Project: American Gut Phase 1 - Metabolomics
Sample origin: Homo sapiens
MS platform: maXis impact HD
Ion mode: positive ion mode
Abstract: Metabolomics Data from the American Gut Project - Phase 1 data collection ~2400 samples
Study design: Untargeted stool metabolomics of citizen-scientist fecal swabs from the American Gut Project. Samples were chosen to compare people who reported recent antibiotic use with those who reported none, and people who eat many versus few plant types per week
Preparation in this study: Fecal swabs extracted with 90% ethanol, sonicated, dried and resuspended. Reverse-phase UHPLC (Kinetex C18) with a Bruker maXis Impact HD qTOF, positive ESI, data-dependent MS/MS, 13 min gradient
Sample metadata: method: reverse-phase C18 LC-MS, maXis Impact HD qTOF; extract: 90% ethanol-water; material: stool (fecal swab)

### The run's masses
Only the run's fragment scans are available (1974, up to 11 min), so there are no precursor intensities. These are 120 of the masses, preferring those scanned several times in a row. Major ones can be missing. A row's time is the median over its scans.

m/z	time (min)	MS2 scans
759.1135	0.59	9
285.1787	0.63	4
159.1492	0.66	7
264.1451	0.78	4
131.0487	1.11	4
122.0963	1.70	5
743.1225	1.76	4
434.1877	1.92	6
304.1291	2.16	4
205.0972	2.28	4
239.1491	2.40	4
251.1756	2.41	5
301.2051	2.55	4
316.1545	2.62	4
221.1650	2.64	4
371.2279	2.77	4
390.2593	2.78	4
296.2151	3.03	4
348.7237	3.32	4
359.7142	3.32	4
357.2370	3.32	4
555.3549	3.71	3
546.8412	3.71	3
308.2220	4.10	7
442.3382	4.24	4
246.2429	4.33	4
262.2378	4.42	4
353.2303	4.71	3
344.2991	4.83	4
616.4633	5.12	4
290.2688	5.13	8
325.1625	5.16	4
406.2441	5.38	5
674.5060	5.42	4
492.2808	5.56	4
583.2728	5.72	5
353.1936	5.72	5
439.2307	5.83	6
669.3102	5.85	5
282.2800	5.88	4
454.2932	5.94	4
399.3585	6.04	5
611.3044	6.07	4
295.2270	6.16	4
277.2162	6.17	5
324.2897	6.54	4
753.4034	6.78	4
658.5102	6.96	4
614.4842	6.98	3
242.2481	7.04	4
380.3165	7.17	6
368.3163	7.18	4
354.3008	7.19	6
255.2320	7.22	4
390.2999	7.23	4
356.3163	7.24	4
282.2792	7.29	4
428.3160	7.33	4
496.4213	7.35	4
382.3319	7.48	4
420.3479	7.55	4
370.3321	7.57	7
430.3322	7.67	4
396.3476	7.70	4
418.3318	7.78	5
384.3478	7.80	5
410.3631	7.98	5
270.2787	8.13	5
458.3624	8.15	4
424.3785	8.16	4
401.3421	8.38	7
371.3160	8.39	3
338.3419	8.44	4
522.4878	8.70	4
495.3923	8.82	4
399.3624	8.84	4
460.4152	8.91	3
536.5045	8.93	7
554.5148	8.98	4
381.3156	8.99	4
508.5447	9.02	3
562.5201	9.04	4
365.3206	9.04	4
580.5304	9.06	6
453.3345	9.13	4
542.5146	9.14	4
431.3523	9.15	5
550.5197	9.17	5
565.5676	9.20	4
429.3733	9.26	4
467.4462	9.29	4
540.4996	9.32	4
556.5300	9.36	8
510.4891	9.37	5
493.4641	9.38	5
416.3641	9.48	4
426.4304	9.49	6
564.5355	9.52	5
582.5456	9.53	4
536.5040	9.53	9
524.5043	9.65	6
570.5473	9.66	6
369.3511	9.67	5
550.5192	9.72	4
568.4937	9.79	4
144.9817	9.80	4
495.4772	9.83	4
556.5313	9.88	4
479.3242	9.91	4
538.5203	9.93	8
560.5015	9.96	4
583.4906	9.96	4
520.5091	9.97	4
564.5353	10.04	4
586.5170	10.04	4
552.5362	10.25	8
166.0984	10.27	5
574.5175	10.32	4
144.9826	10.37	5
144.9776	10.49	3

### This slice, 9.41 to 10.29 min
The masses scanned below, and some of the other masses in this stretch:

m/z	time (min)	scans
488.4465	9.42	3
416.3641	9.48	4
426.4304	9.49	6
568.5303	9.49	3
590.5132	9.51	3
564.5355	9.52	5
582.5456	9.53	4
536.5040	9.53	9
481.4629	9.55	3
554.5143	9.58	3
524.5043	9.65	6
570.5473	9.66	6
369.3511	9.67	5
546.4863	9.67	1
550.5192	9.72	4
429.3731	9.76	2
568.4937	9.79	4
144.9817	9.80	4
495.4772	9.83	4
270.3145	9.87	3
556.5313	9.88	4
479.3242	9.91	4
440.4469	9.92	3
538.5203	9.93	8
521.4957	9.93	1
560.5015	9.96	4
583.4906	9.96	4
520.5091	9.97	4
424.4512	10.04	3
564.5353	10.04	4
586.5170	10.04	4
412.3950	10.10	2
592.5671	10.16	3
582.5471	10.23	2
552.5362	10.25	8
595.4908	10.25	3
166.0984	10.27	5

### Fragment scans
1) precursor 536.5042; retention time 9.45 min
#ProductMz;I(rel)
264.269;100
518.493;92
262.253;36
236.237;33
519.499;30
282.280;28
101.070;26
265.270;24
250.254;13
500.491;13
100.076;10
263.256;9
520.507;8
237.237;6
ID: Lipid: Cer 34:2;O2 (C34H65NO3, [M+H]+).
Peak assignments: 100.076: C5H10NO+ | 236.237: C16H30N+ | 262.253: C18H32N+ | 264.269: C18H34N+ | 518.493: C34H64NO2+ (H2O lost)

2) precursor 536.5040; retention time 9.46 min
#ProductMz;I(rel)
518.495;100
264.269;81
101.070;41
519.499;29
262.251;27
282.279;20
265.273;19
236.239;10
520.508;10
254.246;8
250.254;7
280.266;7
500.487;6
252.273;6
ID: Cer 34:2;O2, C34H65NO3, [M+H]+; ceramide by its class-specific fragments.
Peak assignments: 254.246: C16H32NO+ | 264.269: C18H34N+ | 282.279: C18H36NO+

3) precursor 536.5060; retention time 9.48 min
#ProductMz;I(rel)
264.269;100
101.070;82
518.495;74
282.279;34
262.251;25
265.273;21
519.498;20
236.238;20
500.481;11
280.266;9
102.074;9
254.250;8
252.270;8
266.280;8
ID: The fragments point to ceramide: Cer 18:1;O2/16:1, C34H65NO3, [M+H]+. Double-bond positions are not determined.
Peak assignments: 264.269: C18H34N+ | 282.279: C18H36NO+ | 500.481: C34H62NO+ (2 H2O lost)

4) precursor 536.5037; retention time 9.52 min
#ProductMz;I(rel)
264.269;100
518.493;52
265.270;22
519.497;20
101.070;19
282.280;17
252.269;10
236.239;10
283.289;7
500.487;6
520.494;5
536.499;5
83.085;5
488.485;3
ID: The fragments point to ceramide: Cer 18:1;O2/16:1, C34H65NO3, [M+H]+. Double-bond positions are not determined.
Peak assignments: 83.085: C6H11+ | 252.269: C17H34N+ | 264.269: C18H34N+ | 518.493: C34H64NO2+ (H2O lost) | 536.499: C34H66NO3+ precursor

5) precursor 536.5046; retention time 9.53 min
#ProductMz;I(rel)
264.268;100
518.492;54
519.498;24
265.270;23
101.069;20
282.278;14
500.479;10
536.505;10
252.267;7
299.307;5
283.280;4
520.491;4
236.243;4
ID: Cer 18:1;O2/16:1, C34H65NO3, [M+H]+; ceramide by its class-specific fragments. Double-bond positions are not determined.
Peak assignments: 252.267: C17H34N+ | 264.268: C18H34N+ | 282.278: C18H36NO+ | 518.492: C34H64NO2+ (H2O lost) | 536.505: C34H66NO3+ precursor

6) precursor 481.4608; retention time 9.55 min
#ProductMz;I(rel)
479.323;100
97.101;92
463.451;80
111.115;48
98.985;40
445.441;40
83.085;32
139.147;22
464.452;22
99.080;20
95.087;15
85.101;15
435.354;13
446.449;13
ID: Losses from the precursor: H2O to 463.451. By mass alone: 99.080 C6H11O+, 97.101 C7H13+, 85.101 C6H13+, 83.085 C6H11+.

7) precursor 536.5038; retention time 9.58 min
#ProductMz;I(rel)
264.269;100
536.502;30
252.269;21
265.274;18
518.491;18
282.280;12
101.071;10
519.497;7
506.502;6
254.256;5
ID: Cer 18:1;O2/16:1, C34H65NO3, [M+H]+; ceramide by its class-specific fragments.
Peak assignments: 252.269: C17H34N+ | 518.491: C34H64NO2+ (H2O lost) | 536.502: C34H66NO3+ precursor

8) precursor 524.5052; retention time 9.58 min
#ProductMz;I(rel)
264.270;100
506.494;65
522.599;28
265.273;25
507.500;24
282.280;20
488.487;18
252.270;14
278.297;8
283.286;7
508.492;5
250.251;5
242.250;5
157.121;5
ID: [M+H]+ of Cer 18:1;O2/15:0, C33H65NO3 (rule-based lipid annotation). Double-bond positions are not determined.
Peak assignments: 282.280: C18H36NO+ | 506.494: C33H64NO2+ (H2O lost)

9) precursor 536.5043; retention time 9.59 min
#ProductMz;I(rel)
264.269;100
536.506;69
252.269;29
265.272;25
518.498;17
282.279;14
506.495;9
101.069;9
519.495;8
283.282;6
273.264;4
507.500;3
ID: Lipid: Cer 18:1;O2/16:1 (C34H65NO3, [M+H]+). Double-bond positions are not determined.
Peak assignments: 252.269: C17H34N+ | 264.269: C18H34N+ | 282.279: C18H36NO+ | 536.506: C34H66NO3+ precursor

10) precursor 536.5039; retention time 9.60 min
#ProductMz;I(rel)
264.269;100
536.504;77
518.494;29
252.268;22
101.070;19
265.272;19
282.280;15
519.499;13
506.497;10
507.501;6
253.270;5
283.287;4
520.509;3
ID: ceramide; Cer 18:1;O2/16:1; C34H65NO3; [M+H]+. Double-bond positions are not determined.
Peak assignments: 252.268: C17H34N+ | 264.269: C18H34N+ | 518.494: C34H64NO2+ (H2O lost) | 536.504: C34H66NO3+ precursor

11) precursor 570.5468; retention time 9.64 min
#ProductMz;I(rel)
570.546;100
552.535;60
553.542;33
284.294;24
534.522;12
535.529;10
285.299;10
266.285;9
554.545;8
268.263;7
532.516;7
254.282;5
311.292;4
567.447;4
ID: Lipid Cer 35:0;O3 (C35H71NO4, [M+H]+); chains and positions are not fixed. Estimated probability 0.94.
Peak assignments: 266.285: C18H36N+ | 268.263: C17H34NO+ | 284.294: C18H38NO+ | 534.522: C35H68NO2+ (2 H2O lost) | 552.535: C35H70NO3+ (H2O lost) | 570.546: C35H72NO4+ precursor

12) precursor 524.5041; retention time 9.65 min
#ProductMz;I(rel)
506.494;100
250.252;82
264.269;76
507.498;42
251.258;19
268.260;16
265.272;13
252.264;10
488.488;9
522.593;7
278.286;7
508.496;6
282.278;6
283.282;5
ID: Lipid: Cer 33:1;O2 (C33H65NO3, [M+H]+).
Peak assignments: 250.252: C17H32N+ | 264.269: C18H34N+ | 282.278: C18H36NO+ | 506.494: C33H64NO2+ (H2O lost)

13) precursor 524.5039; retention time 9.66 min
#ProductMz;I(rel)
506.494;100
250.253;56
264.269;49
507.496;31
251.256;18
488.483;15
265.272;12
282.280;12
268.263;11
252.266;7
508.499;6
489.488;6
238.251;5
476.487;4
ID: Cer 33:1;O2, C33H65NO3, [M+H]+; ceramide by its class-specific fragments. Sum composition; the individual chains are not resolved.
Peak assignments: 250.253: C17H32N+ | 268.263: C17H34NO+ | 282.280: C18H36NO+ | 488.483: C33H62NO+ (2 H2O lost) | 506.494: C33H64NO2+ (H2O lost)

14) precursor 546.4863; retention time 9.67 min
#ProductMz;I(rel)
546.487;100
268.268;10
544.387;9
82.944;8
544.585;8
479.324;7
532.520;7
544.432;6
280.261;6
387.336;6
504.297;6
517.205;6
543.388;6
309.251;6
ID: Comes out with scan 8, and the two masses fit one molecule, C33H65NO3, as [M+H]+ there and [M+Na]+ here. So this ion is probably C33H65NNaO3+.

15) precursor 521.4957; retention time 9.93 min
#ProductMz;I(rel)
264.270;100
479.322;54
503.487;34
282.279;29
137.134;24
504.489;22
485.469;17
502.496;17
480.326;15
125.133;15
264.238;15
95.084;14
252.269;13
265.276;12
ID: Ion formula probably C34H65O3+. This ion alone may not settle the call. Some main peaks are unassigned, so the spectrum may be mixed.

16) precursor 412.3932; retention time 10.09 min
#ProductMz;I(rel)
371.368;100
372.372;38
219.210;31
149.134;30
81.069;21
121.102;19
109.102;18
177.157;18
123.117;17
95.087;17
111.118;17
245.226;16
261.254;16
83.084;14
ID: By mass alone: 123.117 C9H15+.

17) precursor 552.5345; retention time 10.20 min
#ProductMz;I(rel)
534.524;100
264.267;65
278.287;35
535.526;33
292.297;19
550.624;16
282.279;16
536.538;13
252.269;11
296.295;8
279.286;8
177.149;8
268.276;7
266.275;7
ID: [M+H]+ of Cer 18:1;O2/17:0, C35H69NO3 (rule-based lipid annotation). Double-bond positions are not determined.
Peak assignments: 177.149: C9H21O3+ | 252.269: C17H34N+ | 264.267: C18H34N+ | 282.279: C18H36NO+ | 296.295: C19H38NO+ | 534.524: C35H68NO2+ (H2O lost)

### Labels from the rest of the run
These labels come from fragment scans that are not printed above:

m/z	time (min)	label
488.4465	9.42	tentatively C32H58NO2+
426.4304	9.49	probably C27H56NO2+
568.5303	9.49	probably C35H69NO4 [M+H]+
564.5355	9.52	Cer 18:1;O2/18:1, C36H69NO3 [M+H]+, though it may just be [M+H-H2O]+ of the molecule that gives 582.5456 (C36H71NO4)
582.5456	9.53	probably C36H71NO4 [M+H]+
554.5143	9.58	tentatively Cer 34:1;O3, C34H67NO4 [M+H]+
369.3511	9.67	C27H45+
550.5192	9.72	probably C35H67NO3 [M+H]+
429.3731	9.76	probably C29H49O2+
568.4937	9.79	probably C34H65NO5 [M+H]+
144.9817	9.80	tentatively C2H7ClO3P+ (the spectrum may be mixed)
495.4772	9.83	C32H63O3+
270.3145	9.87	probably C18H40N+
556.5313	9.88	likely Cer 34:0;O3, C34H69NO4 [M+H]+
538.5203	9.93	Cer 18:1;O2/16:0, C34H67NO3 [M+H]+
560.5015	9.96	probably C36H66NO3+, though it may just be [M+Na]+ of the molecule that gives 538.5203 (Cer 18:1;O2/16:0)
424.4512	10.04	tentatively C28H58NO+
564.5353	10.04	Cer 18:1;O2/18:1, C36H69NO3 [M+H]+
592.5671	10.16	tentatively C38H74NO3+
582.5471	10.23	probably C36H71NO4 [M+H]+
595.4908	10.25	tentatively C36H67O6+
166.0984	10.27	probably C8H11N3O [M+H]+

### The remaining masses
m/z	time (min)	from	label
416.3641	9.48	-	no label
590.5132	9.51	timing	probably [M+Na]+ of the molecule that gives 568.5303 (C35H69NO4)
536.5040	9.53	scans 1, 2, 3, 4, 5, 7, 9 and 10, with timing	Cer 34:2;O2, C34H65NO3 [M+H]+, though it may just be [M+H-H2O]+ of the molecule that gives 554.5143 (tentatively Cer 34:1;O3)
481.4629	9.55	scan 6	no label
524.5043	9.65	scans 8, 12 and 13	Cer 18:1;O2/15:0, C33H65NO3 [M+H]+
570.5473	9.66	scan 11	Cer 35:0;O3, C35H71NO4 [M+H]+
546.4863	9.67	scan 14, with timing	probably [M+Na]+ of the molecule that gives 524.5043 (Cer 18:1;O2/15:0)
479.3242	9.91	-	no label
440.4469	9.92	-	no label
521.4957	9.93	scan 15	tentatively C34H65O3+ (the spectrum may be mixed)
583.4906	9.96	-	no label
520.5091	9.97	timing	probably [M+H-H2O]+ of the molecule that gives 538.5203 (Cer 18:1;O2/16:0)
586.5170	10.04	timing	probably [M+Na]+ of the molecule that gives 564.5353 (Cer 18:1;O2/18:1)
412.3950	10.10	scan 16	no label
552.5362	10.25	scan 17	Cer 18:1;O2/17:0, C35H69NO3 [M+H]+

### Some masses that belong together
- At 9.49 min, 2 masses probably come from one molecule, C35H69NO4: 568.5303 [M+H]+ and 590.5132 [M+Na]+.
- At 9.65 min, 2 masses probably come from one molecule, Cer 18:1;O2/15:0 (C33H65NO3): 524.5043 [M+H]+ and 546.4863 [M+Na]+.
- At 9.93 min, 2 masses probably come from one molecule, Cer 18:1;O2/16:0 (C34H67NO3): 538.5203 [M+H]+ and 520.5091 [M+H-H2O]+.
- At 10.04 min, 2 masses probably come from one molecule, Cer 18:1;O2/18:1 (C36H69NO3): 564.5353 [M+H]+ and 586.5170 [M+Na]+.